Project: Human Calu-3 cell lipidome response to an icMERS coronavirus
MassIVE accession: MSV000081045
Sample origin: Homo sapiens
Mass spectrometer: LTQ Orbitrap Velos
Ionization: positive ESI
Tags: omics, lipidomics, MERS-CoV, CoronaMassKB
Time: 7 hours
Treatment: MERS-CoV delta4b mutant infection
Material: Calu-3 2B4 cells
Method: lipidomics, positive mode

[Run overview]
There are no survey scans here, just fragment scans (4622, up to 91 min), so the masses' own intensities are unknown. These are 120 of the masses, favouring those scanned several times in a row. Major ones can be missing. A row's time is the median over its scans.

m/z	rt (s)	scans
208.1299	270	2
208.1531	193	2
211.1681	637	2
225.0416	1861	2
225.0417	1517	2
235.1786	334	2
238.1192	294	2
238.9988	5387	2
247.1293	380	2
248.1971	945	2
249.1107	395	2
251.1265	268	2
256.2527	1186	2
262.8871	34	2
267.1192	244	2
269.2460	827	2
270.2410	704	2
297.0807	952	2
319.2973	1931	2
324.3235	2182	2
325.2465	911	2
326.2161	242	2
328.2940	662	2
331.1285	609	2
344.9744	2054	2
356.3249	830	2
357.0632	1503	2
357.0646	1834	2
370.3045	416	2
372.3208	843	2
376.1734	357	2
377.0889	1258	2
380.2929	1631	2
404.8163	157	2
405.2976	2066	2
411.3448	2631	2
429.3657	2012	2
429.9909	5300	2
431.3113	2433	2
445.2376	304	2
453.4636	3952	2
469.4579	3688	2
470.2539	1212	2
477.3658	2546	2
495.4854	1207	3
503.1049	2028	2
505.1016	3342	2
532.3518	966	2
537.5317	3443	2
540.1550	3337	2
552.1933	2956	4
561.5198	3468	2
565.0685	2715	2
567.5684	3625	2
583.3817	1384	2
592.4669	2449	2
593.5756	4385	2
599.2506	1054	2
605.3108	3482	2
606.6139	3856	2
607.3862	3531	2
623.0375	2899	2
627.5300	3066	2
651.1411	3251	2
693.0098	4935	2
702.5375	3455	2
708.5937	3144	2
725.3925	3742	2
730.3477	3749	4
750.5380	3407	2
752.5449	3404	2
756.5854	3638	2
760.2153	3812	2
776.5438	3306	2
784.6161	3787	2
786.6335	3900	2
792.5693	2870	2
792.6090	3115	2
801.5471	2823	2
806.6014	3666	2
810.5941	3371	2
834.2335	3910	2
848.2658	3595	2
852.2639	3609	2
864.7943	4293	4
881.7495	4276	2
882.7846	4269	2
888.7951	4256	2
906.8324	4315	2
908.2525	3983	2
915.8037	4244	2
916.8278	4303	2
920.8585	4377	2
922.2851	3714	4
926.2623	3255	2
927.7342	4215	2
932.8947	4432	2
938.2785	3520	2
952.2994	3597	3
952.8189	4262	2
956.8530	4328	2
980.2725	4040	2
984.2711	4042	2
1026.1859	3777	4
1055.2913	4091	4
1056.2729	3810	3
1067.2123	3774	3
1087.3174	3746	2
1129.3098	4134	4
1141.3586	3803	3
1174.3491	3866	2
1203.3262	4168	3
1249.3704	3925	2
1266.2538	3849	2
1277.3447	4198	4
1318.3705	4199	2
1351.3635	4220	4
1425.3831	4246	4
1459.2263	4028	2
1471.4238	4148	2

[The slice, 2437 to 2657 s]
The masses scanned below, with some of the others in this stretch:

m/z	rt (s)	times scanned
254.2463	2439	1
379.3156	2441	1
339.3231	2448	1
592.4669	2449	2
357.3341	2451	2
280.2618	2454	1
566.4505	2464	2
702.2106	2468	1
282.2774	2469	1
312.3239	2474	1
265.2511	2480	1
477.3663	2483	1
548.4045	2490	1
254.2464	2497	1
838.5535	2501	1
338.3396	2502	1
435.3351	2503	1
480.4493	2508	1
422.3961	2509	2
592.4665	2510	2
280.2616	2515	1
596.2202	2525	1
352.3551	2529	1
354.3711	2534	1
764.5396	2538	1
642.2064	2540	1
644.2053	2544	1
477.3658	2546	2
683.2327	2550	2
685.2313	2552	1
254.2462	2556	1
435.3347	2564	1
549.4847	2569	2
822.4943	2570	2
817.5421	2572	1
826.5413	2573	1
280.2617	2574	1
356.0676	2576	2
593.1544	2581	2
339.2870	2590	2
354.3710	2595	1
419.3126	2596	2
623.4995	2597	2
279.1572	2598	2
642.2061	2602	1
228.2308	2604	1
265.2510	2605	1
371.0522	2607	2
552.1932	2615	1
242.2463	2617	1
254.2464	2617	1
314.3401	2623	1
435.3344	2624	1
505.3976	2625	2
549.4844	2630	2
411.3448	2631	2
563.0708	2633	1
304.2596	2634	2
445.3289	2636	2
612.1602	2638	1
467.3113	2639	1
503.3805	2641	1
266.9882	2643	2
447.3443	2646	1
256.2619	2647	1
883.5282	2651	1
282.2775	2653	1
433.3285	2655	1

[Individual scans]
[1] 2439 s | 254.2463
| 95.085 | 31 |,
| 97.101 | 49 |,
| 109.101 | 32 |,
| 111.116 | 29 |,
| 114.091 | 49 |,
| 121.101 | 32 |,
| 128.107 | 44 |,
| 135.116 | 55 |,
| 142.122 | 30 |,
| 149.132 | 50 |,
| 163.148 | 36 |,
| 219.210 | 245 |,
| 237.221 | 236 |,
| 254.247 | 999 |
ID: Likely formula C16H31NO ([M+H]+, ion C16H32NO+). Class: Fatty Acyls.
Assigned peaks: 95.085 C7H11+ (C9H21NO lost) | 97.101 C7H13+ (C9H19NO lost) | 109.101 C8H13+ (C8H19NO lost) | 111.116 C8H15+ (C8H17NO lost) | 114.091 C6H12NO+ (C10H20 lost) | 121.101 C9H13+ | 128.107 C7H14NO+ (C9H18 lost) | 135.116 C10H15+ | 142.122 C8H16NO+ (C8H16 lost) | 219.210 C16H27+ (H2O + NH3 lost) | 237.221 C16H29O+ (NH3 lost) | 254.247 C16H32NO+ (precursor)

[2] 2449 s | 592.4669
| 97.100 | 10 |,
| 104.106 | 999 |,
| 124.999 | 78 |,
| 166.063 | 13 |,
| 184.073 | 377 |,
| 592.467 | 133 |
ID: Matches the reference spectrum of LPC O-24:1: C32H66NO6P, ion [M+H]+. The chain is known only by its carbons and double bonds.
Assigned peaks: 97.100 C7H13+ | 104.106 C5H14NO+ | 124.999 C2H6O4P+ | 166.063 C5H13NO3P+ | 184.073 C5H15NO4P+ | 592.467 C32H67NO6P+ (precursor)

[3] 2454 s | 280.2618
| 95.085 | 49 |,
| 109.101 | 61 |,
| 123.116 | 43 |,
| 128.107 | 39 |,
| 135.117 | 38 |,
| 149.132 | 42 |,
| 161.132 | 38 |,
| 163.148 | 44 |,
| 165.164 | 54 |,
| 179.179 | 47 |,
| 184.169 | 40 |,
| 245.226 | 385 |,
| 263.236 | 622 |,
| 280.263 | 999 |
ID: Ion formula C18H34NO+; adduct and structure open.
Assigned peaks: 95.085 C7H11+ (C11H23NO lost) | 109.101 C8H13+ (C10H21NO lost) | 123.116 C9H15+ (C9H19NO lost) | 128.107 C7H14NO+ (C11H20 lost) | 135.117 C10H15+ (C8H19NO lost) | 149.132 C11H17+ (C7H17NO lost) | 163.148 C12H19+ (C6H15NO lost) | 165.164 C12H21+ (C6H13NO lost) | 179.179 C13H23+ (C5H11NO lost) | 184.169 C11H22NO+ (C7H12 lost) | 245.226 C18H29+ (H2O + NH3 lost) | 263.236 C18H31O+ (NH3 lost) | 280.263 C18H34NO+ (precursor)

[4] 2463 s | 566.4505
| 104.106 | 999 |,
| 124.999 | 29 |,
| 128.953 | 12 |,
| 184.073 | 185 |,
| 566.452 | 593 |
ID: Ion formula C30H65NO6P+; adduct and structure open.
Assigned peaks: 104.106 C5H14NO+ | 184.073 C5H15NO4P+ | 566.452 C30H65NO6P+ (precursor)

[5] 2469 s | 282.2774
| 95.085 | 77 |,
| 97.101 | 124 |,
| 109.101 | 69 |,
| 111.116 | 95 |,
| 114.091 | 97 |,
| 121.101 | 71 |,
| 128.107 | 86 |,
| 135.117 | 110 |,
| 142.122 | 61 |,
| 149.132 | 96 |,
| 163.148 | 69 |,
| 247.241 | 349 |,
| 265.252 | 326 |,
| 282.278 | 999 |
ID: Lipid FA 18:1 amide (C18H35NO, [M+H]+), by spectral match.
Assigned peaks: 95.085 C7H11+ (C11H25NO lost) | 97.101 C7H13+ (C11H23NO lost) | 109.101 C8H13+ (C10H23NO lost) | 111.116 C8H15+ (C10H21NO lost) | 114.091 C6H12NO+ (C12H24 lost) | 121.101 C9H13+ | 128.107 C7H14NO+ (C11H22 lost) | 135.117 C10H15+ | 142.122 C8H16NO+ (C10H20 lost) | 149.132 C11H17+ | 247.241 C18H31+ (H2O + NH3 lost) | 265.252 C18H33O+ (NH3 lost) | 282.278 C18H36NO+ (precursor)

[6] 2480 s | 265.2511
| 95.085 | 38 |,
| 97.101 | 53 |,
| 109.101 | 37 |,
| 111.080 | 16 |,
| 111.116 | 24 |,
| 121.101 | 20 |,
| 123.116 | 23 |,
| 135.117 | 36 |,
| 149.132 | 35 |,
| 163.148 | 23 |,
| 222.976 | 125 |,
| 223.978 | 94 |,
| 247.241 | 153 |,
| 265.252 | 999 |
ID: Ion formula C18H33O+; adduct and structure open.
Assigned peaks: 95.085 C7H11+ (C11H22O lost) | 97.101 C7H13+ (C11H20O lost) | 109.101 C8H13+ (C10H20O lost) | 111.080 C7H11O+ (C11H22 lost) | 111.116 C8H15+ (C10H18O lost) | 121.101 C9H13+ (C9H20O lost) | 123.116 C9H15+ (C9H18O lost) | 135.117 C10H15+ (C8H18O lost) | 149.132 C11H17+ (C7H16O lost) | 163.148 C12H19+ (C6H14O lost) | 247.241 C18H31+ (H2O lost) | 265.252 C18H33O+ (precursor)

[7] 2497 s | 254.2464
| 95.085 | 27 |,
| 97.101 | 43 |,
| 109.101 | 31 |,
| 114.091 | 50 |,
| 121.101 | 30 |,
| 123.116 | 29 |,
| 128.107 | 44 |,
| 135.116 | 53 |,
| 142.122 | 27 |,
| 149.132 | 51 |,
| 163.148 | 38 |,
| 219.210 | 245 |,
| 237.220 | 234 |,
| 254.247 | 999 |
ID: Likely formula C16H31NO ([M+H]+, ion C16H32NO+).
Assigned peaks: 95.085 C7H11+ (C9H21NO lost) | 97.101 C7H13+ (C9H19NO lost) | 109.101 C8H13+ (C8H19NO lost) | 114.091 C6H12NO+ (C10H20 lost) | 121.101 C9H13+ | 123.116 C9H15+ (C7H17NO lost) | 128.107 C7H14NO+ (C9H18 lost) | 135.116 C10H15+ | 142.122 C8H16NO+ (C8H16 lost) | 219.210 C16H27+ (H2O + NH3 lost) | 237.220 C16H29O+ (NH3 lost) | 254.247 C16H32NO+ (precursor)

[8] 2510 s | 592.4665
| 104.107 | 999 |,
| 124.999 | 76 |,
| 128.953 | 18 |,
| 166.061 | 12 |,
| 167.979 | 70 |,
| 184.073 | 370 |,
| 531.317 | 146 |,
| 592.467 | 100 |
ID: Lipid LPC O-24:1 (C32H66NO6P, [M+H]+); chains and positions are not fixed.
Assigned peaks: 104.107 C5H14NO+ | 124.999 C2H6O4P+ | 184.073 C5H15NO4P+ | 592.467 C32H67NO6P+ (precursor)

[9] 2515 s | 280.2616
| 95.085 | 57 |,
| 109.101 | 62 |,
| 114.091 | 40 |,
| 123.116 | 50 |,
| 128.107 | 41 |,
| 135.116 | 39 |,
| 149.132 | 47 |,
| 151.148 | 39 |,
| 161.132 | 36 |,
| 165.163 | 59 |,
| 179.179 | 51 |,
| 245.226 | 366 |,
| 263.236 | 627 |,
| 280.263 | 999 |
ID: Ion formula C18H34NO+; adduct and structure open.
Assigned peaks: 95.085 C7H11+ (C11H23NO lost) | 109.101 C8H13+ (C10H21NO lost) | 114.091 C6H12NO+ (C12H22 lost) | 123.116 C9H15+ (C9H19NO lost) | 128.107 C7H14NO+ (C11H20 lost) | 135.116 C10H15+ (C8H19NO lost) | 149.132 C11H17+ (C7H17NO lost) | 151.148 C11H19+ (C7H15NO lost) | 165.163 C12H21+ (C6H13NO lost) | 179.179 C13H23+ (C5H11NO lost) | 245.226 C18H29+ (H2O + NH3 lost) | 263.236 C18H31O+ (NH3 lost) | 280.263 C18H34NO+ (precursor)

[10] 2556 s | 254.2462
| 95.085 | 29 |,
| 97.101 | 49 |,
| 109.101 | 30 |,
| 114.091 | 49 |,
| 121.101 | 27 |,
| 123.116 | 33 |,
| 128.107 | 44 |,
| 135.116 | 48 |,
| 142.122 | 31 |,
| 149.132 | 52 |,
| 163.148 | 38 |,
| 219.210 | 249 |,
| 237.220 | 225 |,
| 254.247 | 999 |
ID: Likely formula C16H31NO ([M+H]+, ion C16H32NO+).
Assigned peaks: 95.085 C7H11+ (C9H21NO lost) | 97.101 C7H13+ (C9H19NO lost) | 109.101 C8H13+ (C8H19NO lost) | 114.091 C6H12NO+ (C10H20 lost) | 121.101 C9H13+ | 123.116 C9H15+ (C7H17NO lost) | 128.107 C7H14NO+ (C9H18 lost) | 135.116 C10H15+ | 142.122 C8H16NO+ (C8H16 lost) | 219.210 C16H27+ (H2O + NH3 lost) | 237.220 C16H29O+ (NH3 lost) | 254.247 C16H32NO+ (precursor)

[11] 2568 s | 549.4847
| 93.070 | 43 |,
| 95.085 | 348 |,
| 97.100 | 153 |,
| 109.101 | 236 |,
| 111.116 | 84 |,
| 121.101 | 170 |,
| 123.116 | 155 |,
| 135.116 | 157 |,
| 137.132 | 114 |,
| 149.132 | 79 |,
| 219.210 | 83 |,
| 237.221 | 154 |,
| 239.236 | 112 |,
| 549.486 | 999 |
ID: Ion formula C35H65O4+; adduct and structure open. Class: Glycerolipids.
Assigned peaks: 93.070 C7H9+ | 95.085 C7H11+ | 97.100 C7H13+ | 109.101 C8H13+ | 111.116 C8H15+ | 121.101 C9H13+ | 123.116 C9H15+ | 135.116 C10H15+ | 137.132 C10H17+ | 149.132 C11H17+ | 219.210 C16H27+ | 237.221 C16H29O+ | 239.236 C16H31O+ | 549.486 C35H65O4+ (precursor)

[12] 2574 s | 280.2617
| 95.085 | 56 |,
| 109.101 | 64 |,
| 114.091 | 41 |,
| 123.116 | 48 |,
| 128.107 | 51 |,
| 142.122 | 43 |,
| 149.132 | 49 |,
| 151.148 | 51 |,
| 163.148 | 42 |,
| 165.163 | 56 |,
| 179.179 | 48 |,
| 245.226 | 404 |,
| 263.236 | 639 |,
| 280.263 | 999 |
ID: Ion formula C18H34NO+; adduct and structure open.
Assigned peaks: 95.085 C7H11+ (C11H23NO lost) | 109.101 C8H13+ (C10H21NO lost) | 114.091 C6H12NO+ (C12H22 lost) | 123.116 C9H15+ (C9H19NO lost) | 128.107 C7H14NO+ (C11H20 lost) | 142.122 C8H16NO+ (C10H18 lost) | 149.132 C11H17+ (C7H17NO lost) | 151.148 C11H19+ (C7H15NO lost) | 163.148 C12H19+ (C6H15NO lost) | 165.163 C12H21+ (C6H13NO lost) | 179.179 C13H23+ (C5H11NO lost) | 245.226 C18H29+ (H2O + NH3 lost) | 263.236 C18H31O+ (NH3 lost) | 280.263 C18H34NO+ (precursor)

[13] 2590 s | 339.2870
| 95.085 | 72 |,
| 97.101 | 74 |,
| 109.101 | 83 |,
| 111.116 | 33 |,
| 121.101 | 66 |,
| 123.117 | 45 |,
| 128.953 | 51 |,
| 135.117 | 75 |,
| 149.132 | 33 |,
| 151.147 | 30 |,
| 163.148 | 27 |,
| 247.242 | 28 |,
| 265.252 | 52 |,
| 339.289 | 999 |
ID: Ion formula C21H39O3+; adduct and structure open.
Assigned peaks: 95.085 C7H11+ | 97.101 C7H13+ | 109.101 C8H13+ | 111.116 C8H15+ | 121.101 C9H13+ | 123.117 C9H15+ | 135.117 C10H15+ | 149.132 C11H17+ (C10H22O3 lost) | 151.147 C11H19+ (C10H20O3 lost) | 163.148 C12H19+ (C9H20O3 lost) | 265.252 C18H33O+ (C3H6O2 lost) | 339.289 C21H39O3+ (precursor)

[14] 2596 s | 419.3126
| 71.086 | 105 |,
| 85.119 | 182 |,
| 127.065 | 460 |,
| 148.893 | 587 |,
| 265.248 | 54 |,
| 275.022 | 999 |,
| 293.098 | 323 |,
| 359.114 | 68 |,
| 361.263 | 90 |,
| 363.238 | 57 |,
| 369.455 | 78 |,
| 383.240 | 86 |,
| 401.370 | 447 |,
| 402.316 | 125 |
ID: Ion formula C26H43O4+; adduct and structure open. A better scan would help confirm this. Much of the strong signal is not assigned to this ion.

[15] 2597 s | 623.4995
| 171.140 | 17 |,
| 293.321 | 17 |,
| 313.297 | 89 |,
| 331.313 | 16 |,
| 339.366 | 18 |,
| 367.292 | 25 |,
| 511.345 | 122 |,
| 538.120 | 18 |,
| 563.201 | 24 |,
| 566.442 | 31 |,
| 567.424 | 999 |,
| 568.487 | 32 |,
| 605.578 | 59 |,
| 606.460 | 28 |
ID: Ion formula C41H67O4+; adduct and structure open. A better scan would help confirm this. Much of the strong signal is not assigned to this ion.

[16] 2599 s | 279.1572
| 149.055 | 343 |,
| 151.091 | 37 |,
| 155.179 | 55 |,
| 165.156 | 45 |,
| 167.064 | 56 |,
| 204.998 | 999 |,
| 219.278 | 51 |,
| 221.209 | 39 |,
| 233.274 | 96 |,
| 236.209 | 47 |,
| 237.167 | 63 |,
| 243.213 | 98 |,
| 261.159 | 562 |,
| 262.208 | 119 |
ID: Ion formula C16H23O4+; adduct and structure open. A better scan would help confirm this. Much of the strong signal is not assigned to this ion.

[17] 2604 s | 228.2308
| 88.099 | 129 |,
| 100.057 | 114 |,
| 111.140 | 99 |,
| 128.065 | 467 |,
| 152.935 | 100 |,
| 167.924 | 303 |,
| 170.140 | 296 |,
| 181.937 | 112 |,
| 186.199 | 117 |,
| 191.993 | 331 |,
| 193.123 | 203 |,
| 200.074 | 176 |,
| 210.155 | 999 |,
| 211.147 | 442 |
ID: Ion formula probably C14H30NO+. Much of the strong signal is not assigned to this ion.

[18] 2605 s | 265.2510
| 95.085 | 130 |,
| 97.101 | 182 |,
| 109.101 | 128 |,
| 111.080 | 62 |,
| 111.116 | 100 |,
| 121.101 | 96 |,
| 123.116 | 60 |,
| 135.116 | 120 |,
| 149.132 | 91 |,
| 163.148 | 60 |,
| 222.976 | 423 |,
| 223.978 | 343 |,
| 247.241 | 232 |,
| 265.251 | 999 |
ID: Ion formula C18H33O+; adduct and structure open.
Assigned peaks: 95.085 C7H11+ (C11H22O lost) | 97.101 C7H13+ (C11H20O lost) | 109.101 C8H13+ (C10H20O lost) | 111.080 C7H11O+ (C11H22 lost) | 111.116 C8H15+ (C10H18O lost) | 121.101 C9H13+ (C9H20O lost) | 123.116 C9H15+ (C9H18O lost) | 135.116 C10H15+ (C8H18O lost) | 149.132 C11H17+ (C7H16O lost) | 163.148 C12H19+ (C6H14O lost) | 247.241 C18H31+ (H2O lost) | 265.251 C18H33O+ (precursor)

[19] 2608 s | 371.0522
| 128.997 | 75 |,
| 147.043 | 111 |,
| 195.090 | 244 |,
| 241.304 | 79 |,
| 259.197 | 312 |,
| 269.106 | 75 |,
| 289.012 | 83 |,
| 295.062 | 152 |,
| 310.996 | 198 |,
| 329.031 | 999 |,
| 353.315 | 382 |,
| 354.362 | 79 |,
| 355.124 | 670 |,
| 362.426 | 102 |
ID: Likely metal adduct ion. A better scan would help confirm this.

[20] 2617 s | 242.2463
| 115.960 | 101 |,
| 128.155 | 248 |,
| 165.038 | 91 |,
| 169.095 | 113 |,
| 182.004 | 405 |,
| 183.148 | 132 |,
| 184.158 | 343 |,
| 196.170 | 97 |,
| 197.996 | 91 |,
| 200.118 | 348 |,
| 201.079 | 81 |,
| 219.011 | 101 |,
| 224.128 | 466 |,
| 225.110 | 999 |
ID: Ion formula probably C15H32NO+. Much of the strong signal is not assigned to this ion.

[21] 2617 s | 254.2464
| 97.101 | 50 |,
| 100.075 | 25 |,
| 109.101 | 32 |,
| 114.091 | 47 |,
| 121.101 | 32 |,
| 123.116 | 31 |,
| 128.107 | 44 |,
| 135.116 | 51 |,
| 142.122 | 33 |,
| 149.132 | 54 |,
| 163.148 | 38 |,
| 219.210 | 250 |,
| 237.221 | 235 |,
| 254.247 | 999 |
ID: Likely formula C16H31NO ([M+H]+, ion C16H32NO+).
Assigned peaks: 97.101 C7H13+ (C9H19NO lost) | 100.075 C5H10NO+ (C11H22 lost) | 109.101 C8H13+ (C8H19NO lost) | 114.091 C6H12NO+ (C10H20 lost) | 121.101 C9H13+ | 123.116 C9H15+ (C7H17NO lost) | 128.107 C7H14NO+ (C9H18 lost) | 135.116 C10H15+ | 142.122 C8H16NO+ (C8H16 lost) | 219.210 C16H27+ (H2O + NH3 lost) | 237.221 C16H29O+ (NH3 lost) | 254.247 C16H32NO+ (precursor)

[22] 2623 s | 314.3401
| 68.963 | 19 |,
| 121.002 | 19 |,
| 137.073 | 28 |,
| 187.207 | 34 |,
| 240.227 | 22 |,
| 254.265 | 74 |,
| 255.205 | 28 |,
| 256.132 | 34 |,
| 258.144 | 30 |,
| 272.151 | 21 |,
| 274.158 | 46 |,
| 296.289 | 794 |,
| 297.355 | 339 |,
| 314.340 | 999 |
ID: Ion formula probably C20H44NO+. A better scan would help confirm this. Much of the strong signal is not assigned to this ion.

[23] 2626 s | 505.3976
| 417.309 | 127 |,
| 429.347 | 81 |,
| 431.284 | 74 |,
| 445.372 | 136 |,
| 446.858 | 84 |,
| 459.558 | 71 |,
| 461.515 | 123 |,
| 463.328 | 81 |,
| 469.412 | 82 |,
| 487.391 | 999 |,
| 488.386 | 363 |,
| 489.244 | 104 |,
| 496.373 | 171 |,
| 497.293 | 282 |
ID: Ion formula probably C30H53N2O4+. A better scan would help confirm this.

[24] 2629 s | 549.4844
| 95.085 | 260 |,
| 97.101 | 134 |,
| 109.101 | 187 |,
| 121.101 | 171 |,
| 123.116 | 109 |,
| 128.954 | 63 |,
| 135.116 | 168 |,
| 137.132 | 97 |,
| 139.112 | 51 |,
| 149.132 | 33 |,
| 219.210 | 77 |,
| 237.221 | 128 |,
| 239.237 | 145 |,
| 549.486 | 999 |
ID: Ion formula C35H65O4+; adduct and structure open.
Assigned peaks: 95.085 C7H11+ | 97.101 C7H13+ | 109.101 C8H13+ | 121.101 C9H13+ | 123.116 C9H15+ | 135.116 C10H15+ | 137.132 C10H17+ | 139.112 C9H15O+ | 149.132 C11H17+ | 219.210 C16H27+ | 237.221 C16H29O+ | 239.237 C16H31O+ | 549.486 C35H65O4+ (precursor)

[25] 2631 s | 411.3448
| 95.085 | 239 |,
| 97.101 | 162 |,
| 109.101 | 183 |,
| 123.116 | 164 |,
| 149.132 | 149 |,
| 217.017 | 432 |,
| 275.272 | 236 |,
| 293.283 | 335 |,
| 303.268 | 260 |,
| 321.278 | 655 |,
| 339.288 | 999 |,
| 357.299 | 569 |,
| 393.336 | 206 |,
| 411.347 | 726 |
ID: Ion formula probably C25H47O4+.
Assigned peaks: 95.085 C7H11+ | 97.101 C7H13+ | 109.101 C8H13+ | 123.116 C9H15+ | 149.132 C11H17+ | 275.272 C20H35+ (C5H12O4 lost) | 293.283 C20H37O+ (C5H10O3 lost) | 321.278 C21H37O2+ (C4H10O2 lost) | 339.288 C21H39O3+ (C4H8O lost) | 357.299 C21H41O4+ (C4H6 lost) | 393.336 C25H45O3+ (H2O lost) | 411.347 C25H47O4+ (precursor)

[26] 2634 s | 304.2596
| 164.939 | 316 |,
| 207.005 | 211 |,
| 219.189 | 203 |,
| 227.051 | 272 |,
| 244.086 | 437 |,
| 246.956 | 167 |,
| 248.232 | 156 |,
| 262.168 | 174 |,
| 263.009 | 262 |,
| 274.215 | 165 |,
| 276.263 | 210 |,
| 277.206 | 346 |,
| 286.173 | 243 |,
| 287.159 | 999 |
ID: Ion formula C18H35NNaO+; adduct and structure open. Another ion of the same compound would help confirm this. Much of the strong signal is not assigned to this ion.

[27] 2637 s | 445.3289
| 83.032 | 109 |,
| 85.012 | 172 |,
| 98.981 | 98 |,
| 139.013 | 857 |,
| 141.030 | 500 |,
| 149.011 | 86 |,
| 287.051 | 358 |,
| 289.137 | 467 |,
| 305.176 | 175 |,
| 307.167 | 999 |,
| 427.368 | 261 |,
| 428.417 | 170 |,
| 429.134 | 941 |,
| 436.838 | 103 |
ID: Ion formula probably C28H45O4+. A better scan would help confirm this. Much of the strong signal is not assigned to this ion.

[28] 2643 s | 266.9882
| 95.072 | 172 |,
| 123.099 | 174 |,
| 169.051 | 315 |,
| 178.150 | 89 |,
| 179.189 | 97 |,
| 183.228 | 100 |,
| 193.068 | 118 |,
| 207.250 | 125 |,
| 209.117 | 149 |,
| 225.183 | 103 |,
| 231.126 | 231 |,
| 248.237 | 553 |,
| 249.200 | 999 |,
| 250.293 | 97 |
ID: Likely inorganic or metal-containing ion. A better scan would help confirm this.

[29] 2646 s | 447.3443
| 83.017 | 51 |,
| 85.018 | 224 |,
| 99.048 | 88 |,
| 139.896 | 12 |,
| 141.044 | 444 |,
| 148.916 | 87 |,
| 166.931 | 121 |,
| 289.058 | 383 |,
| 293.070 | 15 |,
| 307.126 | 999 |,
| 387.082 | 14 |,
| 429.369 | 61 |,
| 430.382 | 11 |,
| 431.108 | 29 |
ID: Ion formula probably C28H47O4+. A better scan would help confirm this. Much of the strong signal is not assigned to this ion.

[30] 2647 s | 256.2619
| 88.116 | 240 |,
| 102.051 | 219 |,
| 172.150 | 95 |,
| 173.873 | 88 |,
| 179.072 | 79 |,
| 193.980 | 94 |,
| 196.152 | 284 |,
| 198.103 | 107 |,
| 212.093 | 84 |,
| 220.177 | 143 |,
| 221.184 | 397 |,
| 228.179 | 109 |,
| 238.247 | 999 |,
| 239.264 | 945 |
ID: Ion formula probably C16H34NO+. Much of the strong signal is not assigned to this ion.

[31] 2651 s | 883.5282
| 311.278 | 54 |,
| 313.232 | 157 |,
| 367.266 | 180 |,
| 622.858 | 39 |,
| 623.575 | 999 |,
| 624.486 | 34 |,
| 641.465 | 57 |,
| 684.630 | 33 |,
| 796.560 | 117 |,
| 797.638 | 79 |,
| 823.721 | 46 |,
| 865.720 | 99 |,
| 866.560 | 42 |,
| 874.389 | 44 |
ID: Likely the lipid PI 38:6 (C47H79O13P, [M+H]+). A better scan would help confirm this.
Assigned peaks: 623.575 C43H75O2+

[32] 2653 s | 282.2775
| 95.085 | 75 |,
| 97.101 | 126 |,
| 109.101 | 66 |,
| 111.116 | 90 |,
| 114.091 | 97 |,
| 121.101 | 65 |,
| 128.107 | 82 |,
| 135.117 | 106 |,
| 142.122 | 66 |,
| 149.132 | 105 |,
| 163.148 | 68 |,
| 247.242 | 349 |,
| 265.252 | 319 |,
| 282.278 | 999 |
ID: C18H35NO, seen as [M+H]+: FA 18:1 amide. The chain is known only by its carbons and double bonds.
Assigned peaks: 95.085 C7H11+ (C11H25NO lost) | 97.101 C7H13+ (C11H23NO lost) | 109.101 C8H13+ (C10H23NO lost) | 111.116 C8H15+ (C10H21NO lost) | 114.091 C6H12NO+ (C12H24 lost) | 121.101 C9H13+ | 128.107 C7H14NO+ (C11H22 lost) | 135.117 C10H15+ | 142.122 C8H16NO+ (C10H20 lost) | 149.132 C11H17+ | 247.242 C18H31+ (H2O + NH3 lost) | 265.252 C18H33O+ (NH3 lost) | 282.278 C18H36NO+ (precursor)

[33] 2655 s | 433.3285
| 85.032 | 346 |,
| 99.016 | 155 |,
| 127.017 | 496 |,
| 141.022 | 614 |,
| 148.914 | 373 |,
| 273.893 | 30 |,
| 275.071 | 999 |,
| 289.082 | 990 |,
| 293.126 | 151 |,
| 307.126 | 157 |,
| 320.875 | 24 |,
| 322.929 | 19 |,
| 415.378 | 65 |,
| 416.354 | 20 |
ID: Ion formula probably C27H45O4+. A better scan would help confirm this. Much of the strong signal is not assigned to this ion.

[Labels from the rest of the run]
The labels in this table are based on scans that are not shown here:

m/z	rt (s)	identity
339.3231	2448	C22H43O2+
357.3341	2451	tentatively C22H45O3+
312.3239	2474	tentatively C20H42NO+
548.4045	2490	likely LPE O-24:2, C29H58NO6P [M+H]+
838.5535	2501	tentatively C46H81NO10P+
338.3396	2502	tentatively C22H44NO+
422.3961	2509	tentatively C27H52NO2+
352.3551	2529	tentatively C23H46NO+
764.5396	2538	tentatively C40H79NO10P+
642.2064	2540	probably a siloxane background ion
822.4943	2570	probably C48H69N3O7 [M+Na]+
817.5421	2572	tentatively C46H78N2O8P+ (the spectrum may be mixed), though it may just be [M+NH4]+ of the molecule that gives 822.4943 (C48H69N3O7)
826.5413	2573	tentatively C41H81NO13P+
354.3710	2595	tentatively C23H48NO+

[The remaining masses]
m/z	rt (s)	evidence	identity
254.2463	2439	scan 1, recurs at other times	probably C16H31NO [M+H]+ (perhaps background, or a peak's tail)
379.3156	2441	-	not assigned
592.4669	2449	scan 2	putatively LPC O-24:1, C32H66NO6P [M+H]+
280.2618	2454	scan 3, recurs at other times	C18H34NO+ (perhaps background, or a peak's tail)
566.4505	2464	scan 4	C30H65NO6P+
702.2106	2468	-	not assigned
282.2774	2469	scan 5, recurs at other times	putatively FA 18:1 amide, C18H35NO [M+H]+, usually a lab contaminant (perhaps background, or a peak's tail)
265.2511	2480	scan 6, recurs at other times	C18H33O+ (perhaps background, or a peak's tail)
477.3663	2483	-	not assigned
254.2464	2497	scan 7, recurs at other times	probably C16H31NO [M+H]+ (perhaps background, or a peak's tail)
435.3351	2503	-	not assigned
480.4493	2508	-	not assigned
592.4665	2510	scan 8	LPC O-24:1, C32H66NO6P [M+H]+
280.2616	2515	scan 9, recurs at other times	C18H34NO+ (perhaps background, or a peak's tail)
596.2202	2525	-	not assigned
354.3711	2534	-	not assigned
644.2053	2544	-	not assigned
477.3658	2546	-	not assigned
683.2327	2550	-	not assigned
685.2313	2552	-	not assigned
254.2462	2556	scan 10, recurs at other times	probably C16H31NO [M+H]+ (perhaps background, or a peak's tail)
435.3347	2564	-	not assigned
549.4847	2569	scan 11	C35H65O4+
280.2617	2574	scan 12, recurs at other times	C18H34NO+ (perhaps background, or a peak's tail)
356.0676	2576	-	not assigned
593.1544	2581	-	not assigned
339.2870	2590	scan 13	C21H39O3+
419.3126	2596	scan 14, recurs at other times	probably C26H43O4+ (the spectrum may be mixed) (perhaps background, or a peak's tail)
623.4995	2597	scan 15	probably C41H67O4+ (the spectrum may be mixed)
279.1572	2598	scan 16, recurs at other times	probably C16H23O4+ (the spectrum may be mixed) (perhaps background, or a peak's tail)
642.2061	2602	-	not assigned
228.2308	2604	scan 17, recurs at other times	tentatively C14H30NO+ (the spectrum may be mixed) (perhaps background, or a peak's tail)
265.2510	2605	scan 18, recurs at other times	C18H33O+ (perhaps background, or a peak's tail)
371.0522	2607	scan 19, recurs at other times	probably a metal adduct ion (perhaps background, or a peak's tail)
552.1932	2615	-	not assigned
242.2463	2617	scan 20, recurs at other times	tentatively C15H32NO+ (the spectrum may be mixed) (perhaps background, or a peak's tail)
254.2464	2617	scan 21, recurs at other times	probably C16H31NO [M+H]+ (perhaps background, or a peak's tail)
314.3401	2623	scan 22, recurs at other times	tentatively C20H44NO+ (the spectrum may be mixed) (perhaps background, or a peak's tail)
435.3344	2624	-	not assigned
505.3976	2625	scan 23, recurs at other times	tentatively C30H53N2O4+ (perhaps background, or a peak's tail)
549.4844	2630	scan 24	C35H65O4+
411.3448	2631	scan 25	tentatively C25H47O4+
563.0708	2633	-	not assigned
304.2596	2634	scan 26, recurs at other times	probably C18H35NNaO+ (the spectrum may be mixed) (perhaps background, or a peak's tail)
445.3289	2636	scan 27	tentatively C28H45O4+ (the spectrum may be mixed)
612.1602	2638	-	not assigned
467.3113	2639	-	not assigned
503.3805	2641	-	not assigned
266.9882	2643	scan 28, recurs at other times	probably an inorganic or metal-containing ion (perhaps background, or a peak's tail)
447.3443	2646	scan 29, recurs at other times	tentatively C28H47O4+ (the spectrum may be mixed) (perhaps background, or a peak's tail)
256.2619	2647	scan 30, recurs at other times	tentatively C16H34NO+ (the spectrum may be mixed) (perhaps background, or a peak's tail)
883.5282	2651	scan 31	likely PI 38:6, C47H79O13P [M+H]+
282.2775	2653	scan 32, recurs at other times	putatively FA 18:1 amide, C18H35NO [M+H]+, usually a lab contaminant (perhaps background, or a peak's tail)
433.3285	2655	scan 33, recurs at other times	tentatively C27H45O4+ (the spectrum may be mixed) (perhaps background, or a peak's tail)